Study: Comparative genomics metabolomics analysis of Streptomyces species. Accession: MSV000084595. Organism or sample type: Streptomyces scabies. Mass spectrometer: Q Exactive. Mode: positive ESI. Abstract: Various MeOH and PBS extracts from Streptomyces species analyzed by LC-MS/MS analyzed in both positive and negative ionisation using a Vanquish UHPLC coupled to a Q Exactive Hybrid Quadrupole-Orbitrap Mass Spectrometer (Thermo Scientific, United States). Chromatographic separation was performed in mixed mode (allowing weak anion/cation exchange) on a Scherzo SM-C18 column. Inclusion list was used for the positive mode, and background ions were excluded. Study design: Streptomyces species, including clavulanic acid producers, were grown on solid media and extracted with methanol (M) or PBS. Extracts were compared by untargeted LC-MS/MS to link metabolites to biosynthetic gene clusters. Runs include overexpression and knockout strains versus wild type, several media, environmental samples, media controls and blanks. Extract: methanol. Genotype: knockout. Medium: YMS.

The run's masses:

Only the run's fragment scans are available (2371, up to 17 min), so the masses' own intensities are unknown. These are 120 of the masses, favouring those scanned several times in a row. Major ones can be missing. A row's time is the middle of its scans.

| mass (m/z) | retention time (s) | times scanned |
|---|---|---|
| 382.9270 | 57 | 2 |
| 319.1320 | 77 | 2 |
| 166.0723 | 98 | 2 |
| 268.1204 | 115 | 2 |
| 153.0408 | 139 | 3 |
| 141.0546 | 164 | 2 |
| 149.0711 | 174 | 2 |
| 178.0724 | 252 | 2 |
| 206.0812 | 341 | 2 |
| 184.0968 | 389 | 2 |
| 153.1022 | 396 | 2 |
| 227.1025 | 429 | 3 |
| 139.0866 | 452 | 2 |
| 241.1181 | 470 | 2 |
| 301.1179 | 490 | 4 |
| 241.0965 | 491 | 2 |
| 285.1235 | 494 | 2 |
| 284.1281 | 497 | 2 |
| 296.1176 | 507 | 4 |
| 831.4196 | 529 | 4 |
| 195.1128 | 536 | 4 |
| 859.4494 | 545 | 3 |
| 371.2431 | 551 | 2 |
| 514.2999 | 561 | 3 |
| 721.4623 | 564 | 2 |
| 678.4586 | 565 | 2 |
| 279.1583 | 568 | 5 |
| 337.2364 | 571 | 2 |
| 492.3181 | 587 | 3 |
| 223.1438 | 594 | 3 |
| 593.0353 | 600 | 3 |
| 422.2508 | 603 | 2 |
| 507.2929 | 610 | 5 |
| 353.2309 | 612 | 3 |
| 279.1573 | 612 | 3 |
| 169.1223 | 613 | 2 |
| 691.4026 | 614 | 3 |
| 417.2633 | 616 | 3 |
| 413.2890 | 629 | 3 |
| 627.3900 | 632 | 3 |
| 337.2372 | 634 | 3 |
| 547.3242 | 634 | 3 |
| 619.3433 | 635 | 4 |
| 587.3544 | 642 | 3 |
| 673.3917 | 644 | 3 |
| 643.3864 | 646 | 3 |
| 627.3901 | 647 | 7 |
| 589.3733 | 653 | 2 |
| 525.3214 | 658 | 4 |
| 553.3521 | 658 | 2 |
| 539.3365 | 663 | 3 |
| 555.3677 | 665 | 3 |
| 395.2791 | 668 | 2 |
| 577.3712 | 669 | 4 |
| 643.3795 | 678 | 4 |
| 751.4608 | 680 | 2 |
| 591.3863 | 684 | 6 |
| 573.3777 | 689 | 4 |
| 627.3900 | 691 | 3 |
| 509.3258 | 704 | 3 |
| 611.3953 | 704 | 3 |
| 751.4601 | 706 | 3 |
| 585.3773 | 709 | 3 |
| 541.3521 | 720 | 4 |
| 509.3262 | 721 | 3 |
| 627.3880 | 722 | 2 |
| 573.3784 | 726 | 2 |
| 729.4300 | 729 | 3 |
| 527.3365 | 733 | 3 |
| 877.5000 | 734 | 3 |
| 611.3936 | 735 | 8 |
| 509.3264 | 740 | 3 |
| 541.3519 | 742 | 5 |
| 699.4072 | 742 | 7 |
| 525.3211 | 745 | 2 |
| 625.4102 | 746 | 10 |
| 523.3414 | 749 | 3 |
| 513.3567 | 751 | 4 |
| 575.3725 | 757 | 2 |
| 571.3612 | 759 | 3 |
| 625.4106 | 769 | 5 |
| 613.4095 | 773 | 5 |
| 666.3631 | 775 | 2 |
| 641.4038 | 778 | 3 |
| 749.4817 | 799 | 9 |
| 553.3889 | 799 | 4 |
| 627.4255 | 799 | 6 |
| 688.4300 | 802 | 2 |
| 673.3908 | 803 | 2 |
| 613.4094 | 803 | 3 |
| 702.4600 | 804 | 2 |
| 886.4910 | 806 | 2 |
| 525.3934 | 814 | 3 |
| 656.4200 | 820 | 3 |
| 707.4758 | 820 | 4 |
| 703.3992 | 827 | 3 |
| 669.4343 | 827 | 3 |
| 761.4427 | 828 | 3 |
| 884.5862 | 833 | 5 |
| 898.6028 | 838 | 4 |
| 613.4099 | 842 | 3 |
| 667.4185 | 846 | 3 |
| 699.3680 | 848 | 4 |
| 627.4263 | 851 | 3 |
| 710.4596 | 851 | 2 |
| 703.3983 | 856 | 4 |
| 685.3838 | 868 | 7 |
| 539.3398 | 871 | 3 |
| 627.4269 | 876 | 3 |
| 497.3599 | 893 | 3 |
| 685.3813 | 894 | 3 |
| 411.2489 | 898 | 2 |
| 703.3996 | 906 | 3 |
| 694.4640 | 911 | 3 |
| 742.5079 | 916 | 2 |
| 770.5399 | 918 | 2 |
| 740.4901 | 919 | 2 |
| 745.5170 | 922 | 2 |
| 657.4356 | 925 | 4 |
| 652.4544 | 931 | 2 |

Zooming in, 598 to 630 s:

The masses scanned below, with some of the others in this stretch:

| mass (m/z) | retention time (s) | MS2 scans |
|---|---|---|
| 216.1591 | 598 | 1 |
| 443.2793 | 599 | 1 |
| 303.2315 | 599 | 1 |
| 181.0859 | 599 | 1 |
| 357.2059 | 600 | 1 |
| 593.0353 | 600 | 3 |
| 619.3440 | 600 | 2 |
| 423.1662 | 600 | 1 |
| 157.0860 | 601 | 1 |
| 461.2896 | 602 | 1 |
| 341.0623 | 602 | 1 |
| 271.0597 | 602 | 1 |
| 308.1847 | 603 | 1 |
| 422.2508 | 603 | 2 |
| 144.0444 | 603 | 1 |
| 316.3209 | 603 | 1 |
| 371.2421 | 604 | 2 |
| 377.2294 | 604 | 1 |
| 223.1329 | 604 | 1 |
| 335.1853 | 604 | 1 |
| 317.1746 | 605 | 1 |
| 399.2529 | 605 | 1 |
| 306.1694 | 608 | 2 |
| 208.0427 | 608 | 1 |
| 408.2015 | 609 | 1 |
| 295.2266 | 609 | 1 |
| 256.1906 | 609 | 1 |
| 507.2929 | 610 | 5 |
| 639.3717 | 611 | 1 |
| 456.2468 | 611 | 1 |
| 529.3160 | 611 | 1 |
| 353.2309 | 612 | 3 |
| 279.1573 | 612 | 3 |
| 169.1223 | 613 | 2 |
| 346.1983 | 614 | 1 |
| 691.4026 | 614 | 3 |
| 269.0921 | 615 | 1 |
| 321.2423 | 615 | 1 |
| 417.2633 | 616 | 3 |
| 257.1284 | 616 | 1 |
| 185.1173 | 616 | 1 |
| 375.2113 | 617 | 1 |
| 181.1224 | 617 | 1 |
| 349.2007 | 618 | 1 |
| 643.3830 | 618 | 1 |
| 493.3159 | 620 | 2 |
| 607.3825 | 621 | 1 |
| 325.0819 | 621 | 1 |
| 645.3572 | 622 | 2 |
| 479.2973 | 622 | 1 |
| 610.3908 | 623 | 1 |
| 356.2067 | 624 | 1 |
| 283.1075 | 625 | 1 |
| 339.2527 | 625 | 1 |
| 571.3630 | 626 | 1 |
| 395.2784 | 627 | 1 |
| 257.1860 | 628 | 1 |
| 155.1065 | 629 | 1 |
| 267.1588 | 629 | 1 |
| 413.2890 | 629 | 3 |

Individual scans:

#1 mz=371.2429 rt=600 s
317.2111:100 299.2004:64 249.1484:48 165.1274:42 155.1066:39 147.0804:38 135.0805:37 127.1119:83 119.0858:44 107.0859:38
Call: Likely formula C20H34O6 ([M+H]+, ion C20H35O6+). Estimated probability 0.94.
Peak assignments: 317.2111 C20H29O3+ | 299.2004 C20H27O2+ | 165.1274 C11H17O+ | 155.1066 C9H15O2+ | 147.0804 C10H11O+ | 135.0805 C9H11O+ | 127.1119 C8H15O+ | 119.0858 C9H11+ | 107.0859 C8H11+

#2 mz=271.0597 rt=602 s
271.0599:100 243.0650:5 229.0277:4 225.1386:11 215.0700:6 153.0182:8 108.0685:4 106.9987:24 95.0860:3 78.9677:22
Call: Ion formula probably C15H11O5+. A better scan would help confirm this.

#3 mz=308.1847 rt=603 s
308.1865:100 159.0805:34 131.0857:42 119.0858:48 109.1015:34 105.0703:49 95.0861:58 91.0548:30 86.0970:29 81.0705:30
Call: Ion formula probably C17H26NO4+. A better scan would help confirm this. Estimated probability 0.77.
Chance of each structure for C17H25NO4 [M+H]+: C-7-methyl substituted CFA-Ile, CCC(C)C(NC(=O)C1=CC(C)CC2C(=O)CCC12)C(=O)O: 0.24 | none of these: 0.76
Peak assignments: 308.1865 C17H26NO4+ (precursor) | 159.0805 C11H11O+ | 131.0857 C10H11+ | 119.0858 C9H11+ | 109.1015 C8H13+ | 105.0703 C8H9+ | 95.0861 C7H11+ | 91.0548 C7H7+ | 86.0970 C5H12N+ | 81.0705 C6H9+

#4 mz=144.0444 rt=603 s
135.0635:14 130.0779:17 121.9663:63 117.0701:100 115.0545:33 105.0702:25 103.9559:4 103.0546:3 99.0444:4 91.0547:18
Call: Small ions: 91.0547 C7H7+.

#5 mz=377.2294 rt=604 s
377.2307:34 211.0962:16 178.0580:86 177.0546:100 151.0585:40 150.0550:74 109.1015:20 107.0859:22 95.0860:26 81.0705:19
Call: Ion formula probably C20H34NaO5+. A better scan would help confirm this. Estimated probability 0.83.
Peak assignments: 377.2307 C20H34NaO5+ (precursor) | 211.0962 C11H15O4+ | 177.0546 C10H9O3+ | 109.1015 C8H13+ | 107.0859 C8H11+ | 95.0860 C7H11+ | 81.0705 C6H9+

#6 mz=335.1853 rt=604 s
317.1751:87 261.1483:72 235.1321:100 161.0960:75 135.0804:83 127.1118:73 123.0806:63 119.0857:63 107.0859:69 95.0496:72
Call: The ion is C19H27O5+. Estimated probability 0.99.
Peak assignments: 317.1751 C19H25O4+ | 261.1483 C16H21O3+ | 161.0960 C11H13O+ | 135.0804 C9H11O+ | 127.1118 C8H15O+ | 123.0806 C8H11O+ | 119.0857 C9H11+ | 107.0859 C8H11+ | 95.0496 C6H7O+

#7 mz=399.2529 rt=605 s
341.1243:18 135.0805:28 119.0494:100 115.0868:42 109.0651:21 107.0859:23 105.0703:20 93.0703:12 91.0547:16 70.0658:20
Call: Small ions: 135.0805 C9H11O+, 115.0868 C5H11N2O+, 109.0651 C7H9O+, 107.0859 C8H11+, 105.0703 C8H9+, 93.0703 C7H9+, 91.0547 C7H7+.

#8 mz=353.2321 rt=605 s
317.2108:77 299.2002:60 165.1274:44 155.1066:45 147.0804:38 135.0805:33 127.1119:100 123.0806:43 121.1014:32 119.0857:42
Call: The ion is C20H33O5+. Estimated probability 0.93.
Peak assignments: 317.2108 C20H29O3+ | 299.2002 C20H27O2+ | 165.1274 C11H17O+ | 155.1066 C9H15O2+ | 147.0804 C10H11O+ | 135.0805 C9H11O+ | 127.1119 C8H15O+ | 123.0806 C8H11O+ | 121.1014 C9H13+ | 119.0857 C9H11+

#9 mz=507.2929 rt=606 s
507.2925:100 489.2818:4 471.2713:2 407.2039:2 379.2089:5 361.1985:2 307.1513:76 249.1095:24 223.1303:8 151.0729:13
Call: Likely formula C26H44O8 ([M+Na]+, ion C26H44NaO8+). Estimated probability 0.98.
Peak assignments: 507.2925 C26H44NaO8+ (precursor) | 489.2818 C26H42NaO7+ | 379.2089 C19H32NaO6+ | 307.1513 C15H24NaO5+ | 249.1095 C12H18NaO4+ | 223.1303 C11H20NaO3+ | 151.0729 C7H12NaO2+

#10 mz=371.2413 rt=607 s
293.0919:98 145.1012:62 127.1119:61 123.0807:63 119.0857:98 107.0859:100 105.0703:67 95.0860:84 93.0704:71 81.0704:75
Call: Ion formula probably C20H35O6+. This ion alone may not settle the call. Estimated probability 0.64.
Peak assignments: 145.1012 C11H13+ | 127.1119 C8H15O+ | 123.0807 C8H11O+ | 119.0857 C9H11+ | 107.0859 C8H11+ | 105.0703 C8H9+ | 95.0860 C7H11+ | 93.0704 C7H9+ | 81.0704 C6H9+

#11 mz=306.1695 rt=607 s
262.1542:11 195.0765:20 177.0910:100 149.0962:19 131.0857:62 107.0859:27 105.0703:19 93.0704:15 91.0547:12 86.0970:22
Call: The ion is C17H24NO4+. Estimated probability 0.95.
Peak assignments: 177.0910 C11H13O2+ | 149.0962 C10H13O+ | 131.0857 C10H11+ | 107.0859 C8H11+ | 105.0703 C8H9+ | 93.0704 C7H9+ | 91.0547 C7H7+ | 86.0970 C5H12N+

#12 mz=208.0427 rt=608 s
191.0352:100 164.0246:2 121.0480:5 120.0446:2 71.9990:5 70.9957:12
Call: Ion formula probably C10H10NO2S+. Some main peaks are unassigned, so the spectrum may be mixed.

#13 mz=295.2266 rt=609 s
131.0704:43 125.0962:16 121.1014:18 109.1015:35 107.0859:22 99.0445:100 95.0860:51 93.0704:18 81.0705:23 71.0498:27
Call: Small ions: 131.0704 C6H11O3+, 125.0962 C8H13O+, 121.1014 C9H13+, 109.1015 C8H13+, 107.0859 C8H11+, 99.0445 C5H7O2+, 95.0860 C7H11+, 93.0704 C7H9+, 81.0705 C6H9+.

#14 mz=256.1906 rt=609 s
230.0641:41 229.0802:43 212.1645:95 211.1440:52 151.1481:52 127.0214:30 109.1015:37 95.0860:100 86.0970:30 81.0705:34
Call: The ion is C14H26NO3+. A better scan would help confirm this. Estimated probability 0.90.
Peak assignments: 212.1645 C12H22NO2+ | 151.1481 C11H19+ | 109.1015 C8H13+ | 95.0860 C7H11+ | 81.0705 C6H9+

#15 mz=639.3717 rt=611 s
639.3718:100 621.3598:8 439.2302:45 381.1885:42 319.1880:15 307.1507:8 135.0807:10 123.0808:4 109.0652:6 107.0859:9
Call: Small ions: 135.0807 C9H11O+, 123.0808 C8H11O+, 109.0652 C7H9O+, 107.0859 C8H11+.

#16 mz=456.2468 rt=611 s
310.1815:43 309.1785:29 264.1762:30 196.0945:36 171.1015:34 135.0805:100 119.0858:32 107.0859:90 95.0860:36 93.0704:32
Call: Small ions: 171.1015 C9H15O3+, 135.0805 C9H11O+, 119.0858 C9H11+, 107.0859 C8H11+, 95.0860 C7H11+, 93.0704 C7H9+.

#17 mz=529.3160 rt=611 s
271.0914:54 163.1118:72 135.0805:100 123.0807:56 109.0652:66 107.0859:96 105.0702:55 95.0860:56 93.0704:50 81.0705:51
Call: Ion formula probably C31H45O7+. Estimated probability 0.82.
Peak assignments: 163.1118 C11H15O+ | 135.0805 C9H11O+ | 123.0807 C8H11O+ | 109.0652 C7H9O+ | 107.0859 C8H11+ | 105.0702 C8H9+ | 95.0860 C7H11+ | 93.0704 C7H9+ | 81.0705 C6H9+

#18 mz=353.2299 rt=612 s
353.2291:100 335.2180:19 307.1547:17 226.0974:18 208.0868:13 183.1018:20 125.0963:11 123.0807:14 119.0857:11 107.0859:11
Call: Ion formula probably C18H34NaO5+. This spectrum alone may not be enough to confirm it. Estimated probability 0.74.
Peak assignments: 353.2291 C18H34NaO5+ (precursor) | 183.1018 C10H15O3+ | 125.0963 C8H13O+ | 123.0807 C8H11O+ | 119.0857 C9H11+ | 107.0859 C8H11+

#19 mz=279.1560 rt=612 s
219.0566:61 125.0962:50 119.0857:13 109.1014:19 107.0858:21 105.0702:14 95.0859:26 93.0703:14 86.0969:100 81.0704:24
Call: Small ions: 125.0962 C8H13O+, 109.1014 C8H13+, 107.0858 C8H11+, 95.0859 C7H11+, 93.0703 C7H9+, 86.0969 C5H12N+, 81.0704 C6H9+.

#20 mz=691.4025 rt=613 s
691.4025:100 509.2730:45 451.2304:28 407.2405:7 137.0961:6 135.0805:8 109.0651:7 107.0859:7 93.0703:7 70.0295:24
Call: Likely formula C36H60O11 ([M+Na]+, ion C36H60NaO11+). Estimated probability 0.86.
Chance of each structure for C36H60O11 [M+Na]+: CCC1(C2OC(C3OC(O)(CO)C(C)CC3C)CC2C)CCC(C2(C)CCC3(CC(=O)C(C)C(C(C)C(OC)C(C)C(=O)O)O3)O2)O1: 0.38 | none of these: 0.62
Peak assignments: 691.4025 C36H60NaO11+ (precursor) | 509.2730 C25H42NaO9+ | 451.2304 C22H36NaO8+ | 407.2405 C21H36NaO6+ | 137.0961 C9H13O+ | 135.0805 C9H11O+ | 109.0651 C7H9O+ | 107.0859 C8H11+ | 93.0703 C7H9+

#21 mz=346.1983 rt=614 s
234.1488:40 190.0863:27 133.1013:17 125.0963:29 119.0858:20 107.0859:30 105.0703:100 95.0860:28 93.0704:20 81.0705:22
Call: Small ions: 133.1013 C10H13+, 125.0963 C8H13O+, 119.0858 C9H11+, 107.0859 C8H11+, 105.0703 C8H9+, 95.0860 C7H11+, 93.0704 C7H9+, 81.0705 C6H9+.

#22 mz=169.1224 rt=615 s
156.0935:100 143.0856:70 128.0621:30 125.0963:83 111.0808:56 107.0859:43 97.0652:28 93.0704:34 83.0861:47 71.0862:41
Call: Small ions: 125.0963 C8H13O+, 111.0808 C7H11O+, 107.0859 C8H11+, 97.0652 C6H9O+, 93.0704 C7H9+, 83.0861 C6H11+.

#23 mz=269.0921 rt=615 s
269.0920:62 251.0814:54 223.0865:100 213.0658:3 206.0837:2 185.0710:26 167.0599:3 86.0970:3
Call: [M+H]+ of C15H12N2O3; best candidate, uncertain: 4-oxo-4-(9H-pyrido[3,4-b]indol-1-yl)butanoic acid, O=C(O)CCC(=O)c1nccc2c1[nH]c1ccccc12. Estimated probability 0.54.
Chance of each structure for C15H12N2O3 [M+H]+: 4-oxo-4-(9H-pyrido[3,4-b]indol-1-yl)butanoic acid, O=C(O)CCC(=O)c1nccc2c1[nH]c1ccccc12: 0.54 | none of these: 0.46
Peak assignments: 269.0920 C15H13N2O3+ (precursor) | 251.0814 C15H11N2O2+ | 223.0865 C14H11N2O+ | 185.0710 C11H9N2O+

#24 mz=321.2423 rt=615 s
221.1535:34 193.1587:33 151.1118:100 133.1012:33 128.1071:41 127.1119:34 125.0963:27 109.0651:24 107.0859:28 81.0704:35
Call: Likely formula C20H32O3 ([M+H]+, ion C20H33O3+). Estimated probability 0.75.
Peak assignments: 221.1535 C14H21O2+ | 193.1587 C13H21O+ | 151.1118 C10H15O+ | 133.1012 C10H13+ | 127.1119 C8H15O+ | 125.0963 C8H13O+ | 109.0651 C7H9O+ | 107.0859 C8H11+ | 81.0704 C6H9+

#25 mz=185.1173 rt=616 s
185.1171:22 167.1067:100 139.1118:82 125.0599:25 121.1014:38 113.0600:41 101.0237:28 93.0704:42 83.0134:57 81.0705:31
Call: Likely formula C10H16O3 ([M+H]+, ion C10H17O3+). Estimated probability 0.79.
Peak assignments: 185.1171 C10H17O3+ (precursor) | 167.1067 C10H15O2+ | 139.1118 C9H15O+ | 125.0599 C7H9O2+ | 121.1014 C9H13+ | 113.0600 C6H9O2+ | 101.0237 C4H5O3+ | 93.0704 C7H9+ | 83.0134 C4H3O2+ | 81.0705 C6H9+

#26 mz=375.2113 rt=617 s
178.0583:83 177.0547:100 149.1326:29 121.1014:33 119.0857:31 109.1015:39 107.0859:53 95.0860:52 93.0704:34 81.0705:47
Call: Small ions: 149.1326 C11H17+, 121.1014 C9H13+, 119.0857 C9H11+, 109.1015 C8H13+, 107.0859 C8H11+, 95.0860 C7H11+, 93.0704 C7H9+, 81.0705 C6H9+.

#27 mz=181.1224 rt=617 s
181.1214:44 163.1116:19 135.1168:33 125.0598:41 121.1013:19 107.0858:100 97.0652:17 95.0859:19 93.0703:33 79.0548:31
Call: Likely formula C11H16O2 ([M+H]+, ion C11H17O2+). Estimated probability 0.85.
Chance of each structure for C11H16O2 [M+H]+: Dihydroactinidiolide, CC1(C)CCCC2(C)OC(=O)C=C12: 0.16 | [(2E,4E,6E)-octa-2,4,6-trienyl] propanoate, CC=CC=CC=CCOC(=O)CC: 0.05 | [(2E)-hexa-2,5-dienyl] (Z)-2-methylbut-2-enoate, C=CCC=CCOC(=O)C(C)=CC: 0.05 | none of these: 0.74
Peak assignments: 181.1214 C11H17O2+ (precursor) | 163.1116 C11H15O+ | 135.1168 C10H15+ | 125.0598 C7H9O2+ | 121.1013 C9H13+ | 107.0858 C8H11+ | 97.0652 C6H9O+ | 95.0859 C7H11+ | 93.0703 C7H9+ | 79.0548 C6H7+

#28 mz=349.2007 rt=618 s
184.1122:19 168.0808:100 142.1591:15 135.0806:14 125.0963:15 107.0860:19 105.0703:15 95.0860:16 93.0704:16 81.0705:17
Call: The ion is C20H29O5+. This ion alone may not settle the call. Estimated probability 0.97.
Peak assignments: 135.0806 C9H11O+ | 125.0963 C8H13O+ | 107.0860 C8H11+ | 105.0703 C8H9+ | 95.0860 C7H11+ | 93.0704 C7H9+ | 81.0705 C6H9+

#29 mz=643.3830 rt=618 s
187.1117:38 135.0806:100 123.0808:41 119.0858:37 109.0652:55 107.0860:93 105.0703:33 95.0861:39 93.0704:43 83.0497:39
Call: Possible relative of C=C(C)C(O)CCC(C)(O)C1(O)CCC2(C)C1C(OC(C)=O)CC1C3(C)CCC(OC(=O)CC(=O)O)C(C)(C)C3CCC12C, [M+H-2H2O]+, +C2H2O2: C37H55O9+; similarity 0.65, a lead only. Ranked ion formulas (unconfirmed): C37H55O9+, score 0.35. Small ions: 135.0806 C9H11O+, 123.0808 C8H11O+, 119.0858 C9H11+, 109.0652 C7H9O+, 107.0860 C8H11+, 105.0703 C8H9+, 95.0861 C7H11+, 93.0704 C7H9+, 83.0497 C5H7O+.

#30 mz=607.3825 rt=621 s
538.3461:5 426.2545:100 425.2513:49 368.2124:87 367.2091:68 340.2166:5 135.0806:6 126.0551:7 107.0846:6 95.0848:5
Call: Small ions: 135.0806 C9H11O+, 126.0551 C6H8NO2+.

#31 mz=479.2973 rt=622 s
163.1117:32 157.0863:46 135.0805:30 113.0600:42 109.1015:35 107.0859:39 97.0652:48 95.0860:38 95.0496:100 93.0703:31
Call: Ranked ion formulas (unconfirmed): C23H47N2O4S2+, score 0.11. Small ions: 163.1117 C11H15O+, 157.0863 C8H13O3+, 135.0805 C9H11O+, 113.0600 C6H9O2+, 109.1015 C8H13+, 107.0859 C8H11+, 97.0652 C6H9O+, 95.0860 C7H11+, 95.0496 C6H7O+, 93.0703 C7H9+.

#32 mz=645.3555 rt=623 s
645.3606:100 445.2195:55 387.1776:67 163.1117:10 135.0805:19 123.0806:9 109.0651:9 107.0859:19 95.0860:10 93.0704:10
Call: Small ions: 163.1117 C11H15O+, 135.0805 C9H11O+, 123.0806 C8H11O+, 109.0651 C7H9O+, 107.0859 C8H11+, 95.0860 C7H11+, 93.0704 C7H9+.

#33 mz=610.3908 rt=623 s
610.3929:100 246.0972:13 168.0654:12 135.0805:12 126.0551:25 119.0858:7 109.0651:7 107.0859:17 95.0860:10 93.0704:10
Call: Small ions: 168.0654 C8H10NO3+, 135.0805 C9H11O+, 126.0551 C6H8NO2+, 119.0858 C9H11+, 109.0651 C7H9O+, 107.0859 C8H11+, 95.0860 C7H11+, 93.0704 C7H9+.

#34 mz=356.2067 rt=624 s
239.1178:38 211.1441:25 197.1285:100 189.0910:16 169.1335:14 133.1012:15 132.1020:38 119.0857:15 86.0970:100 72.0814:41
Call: Ion formula probably C18H30NO6+. Estimated probability 0.60.
Peak assignments: 189.0910 C12H13O2+ | 133.1012 C10H13+ | 132.1020 C6H14NO2+ | 119.0857 C9H11+ | 86.0970 C5H12N+ | 72.0814 C4H10N+

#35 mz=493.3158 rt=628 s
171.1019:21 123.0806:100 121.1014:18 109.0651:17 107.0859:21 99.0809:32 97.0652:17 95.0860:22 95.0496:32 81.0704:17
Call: Likely formula C28H44O7 ([M+H]+, ion C28H45O7+). Estimated probability 0.84.
Peak assignments: 171.1019 C9H15O3+ | 123.0806 C8H11O+ | 121.1014 C9H13+ | 109.0651 C7H9O+ | 107.0859 C8H11+ | 99.0809 C6H11O+ | 97.0652 C6H9O+ | 95.0860 C7H11+ | 95.0496 C6H7O+ | 81.0704 C6H9+

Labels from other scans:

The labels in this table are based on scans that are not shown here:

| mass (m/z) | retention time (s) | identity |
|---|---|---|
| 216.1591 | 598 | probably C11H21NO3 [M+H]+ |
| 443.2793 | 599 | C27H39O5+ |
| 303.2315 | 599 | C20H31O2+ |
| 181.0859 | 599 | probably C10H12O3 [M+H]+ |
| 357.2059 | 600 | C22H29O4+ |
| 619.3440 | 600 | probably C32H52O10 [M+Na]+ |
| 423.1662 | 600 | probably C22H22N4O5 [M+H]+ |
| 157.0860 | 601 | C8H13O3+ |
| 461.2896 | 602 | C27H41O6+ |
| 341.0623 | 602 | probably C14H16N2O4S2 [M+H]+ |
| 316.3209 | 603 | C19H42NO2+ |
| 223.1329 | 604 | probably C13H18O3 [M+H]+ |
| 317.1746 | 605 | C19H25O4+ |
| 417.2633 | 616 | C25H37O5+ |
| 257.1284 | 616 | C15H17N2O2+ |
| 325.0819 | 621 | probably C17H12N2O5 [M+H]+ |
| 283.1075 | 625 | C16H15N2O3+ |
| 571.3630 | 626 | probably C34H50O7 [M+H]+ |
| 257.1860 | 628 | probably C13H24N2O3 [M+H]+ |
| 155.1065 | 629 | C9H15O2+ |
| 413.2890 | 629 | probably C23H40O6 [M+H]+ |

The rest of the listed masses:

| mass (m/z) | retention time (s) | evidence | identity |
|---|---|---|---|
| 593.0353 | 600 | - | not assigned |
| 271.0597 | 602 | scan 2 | tentatively C15H11O5+ |
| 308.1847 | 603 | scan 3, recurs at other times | tentatively C17H26NO4+ (perhaps background, or a peak's tail) |
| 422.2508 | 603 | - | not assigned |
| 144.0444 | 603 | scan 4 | not assigned |
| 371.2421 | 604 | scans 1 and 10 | probably C20H34O6 [M+H]+ |
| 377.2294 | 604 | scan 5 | tentatively C20H34NaO5+ |
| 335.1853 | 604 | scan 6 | C19H27O5+ |
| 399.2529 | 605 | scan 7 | not assigned |
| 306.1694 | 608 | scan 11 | C17H24NO4+ |
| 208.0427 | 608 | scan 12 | tentatively C10H10NO2S+ (the spectrum may be mixed) |
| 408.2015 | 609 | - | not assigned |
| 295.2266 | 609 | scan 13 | not assigned |
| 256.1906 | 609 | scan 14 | probably C14H26NO3+ |
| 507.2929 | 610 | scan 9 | probably C26H44O8 [M+Na]+ |
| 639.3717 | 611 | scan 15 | not assigned |
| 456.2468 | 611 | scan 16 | not assigned |
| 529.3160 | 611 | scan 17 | tentatively C31H45O7+ |
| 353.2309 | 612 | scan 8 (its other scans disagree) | C20H33O5+ |
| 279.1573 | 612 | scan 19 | not assigned |
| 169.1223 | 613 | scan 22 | not assigned |
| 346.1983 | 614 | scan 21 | not assigned |
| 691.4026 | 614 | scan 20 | probably C36H60O11 [M+Na]+ |
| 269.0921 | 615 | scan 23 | tentatively 4-oxo-4-(9H-pyrido[3,4-b]indol-1-yl)butanoic acid, C15H12N2O3 [M+H]+ |
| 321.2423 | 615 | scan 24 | probably C20H32O3 [M+H]+ |
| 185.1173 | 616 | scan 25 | probably C10H16O3 [M+H]+ |
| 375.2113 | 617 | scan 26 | not assigned |
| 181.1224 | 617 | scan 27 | probably C11H16O2 [M+H]+ |
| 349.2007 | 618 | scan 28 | probably C20H29O5+ |
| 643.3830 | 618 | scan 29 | not assigned |
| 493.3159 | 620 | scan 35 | probably C28H44O7 [M+H]+ |
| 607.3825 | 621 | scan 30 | not assigned |
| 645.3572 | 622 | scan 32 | not assigned |
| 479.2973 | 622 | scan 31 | not assigned |
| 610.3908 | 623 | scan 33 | not assigned |
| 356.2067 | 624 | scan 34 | tentatively C18H30NO6+ |
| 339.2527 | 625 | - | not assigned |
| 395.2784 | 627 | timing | probably [M+H-H2O]+ of the molecule that gives 413.2890 (C23H40O6) |
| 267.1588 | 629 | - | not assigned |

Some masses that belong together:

- At 629 s, 2 masses probably come from one molecule, C23H40O6: 413.2890 [M+H]+ and 395.2784 [M+H-H2O]+.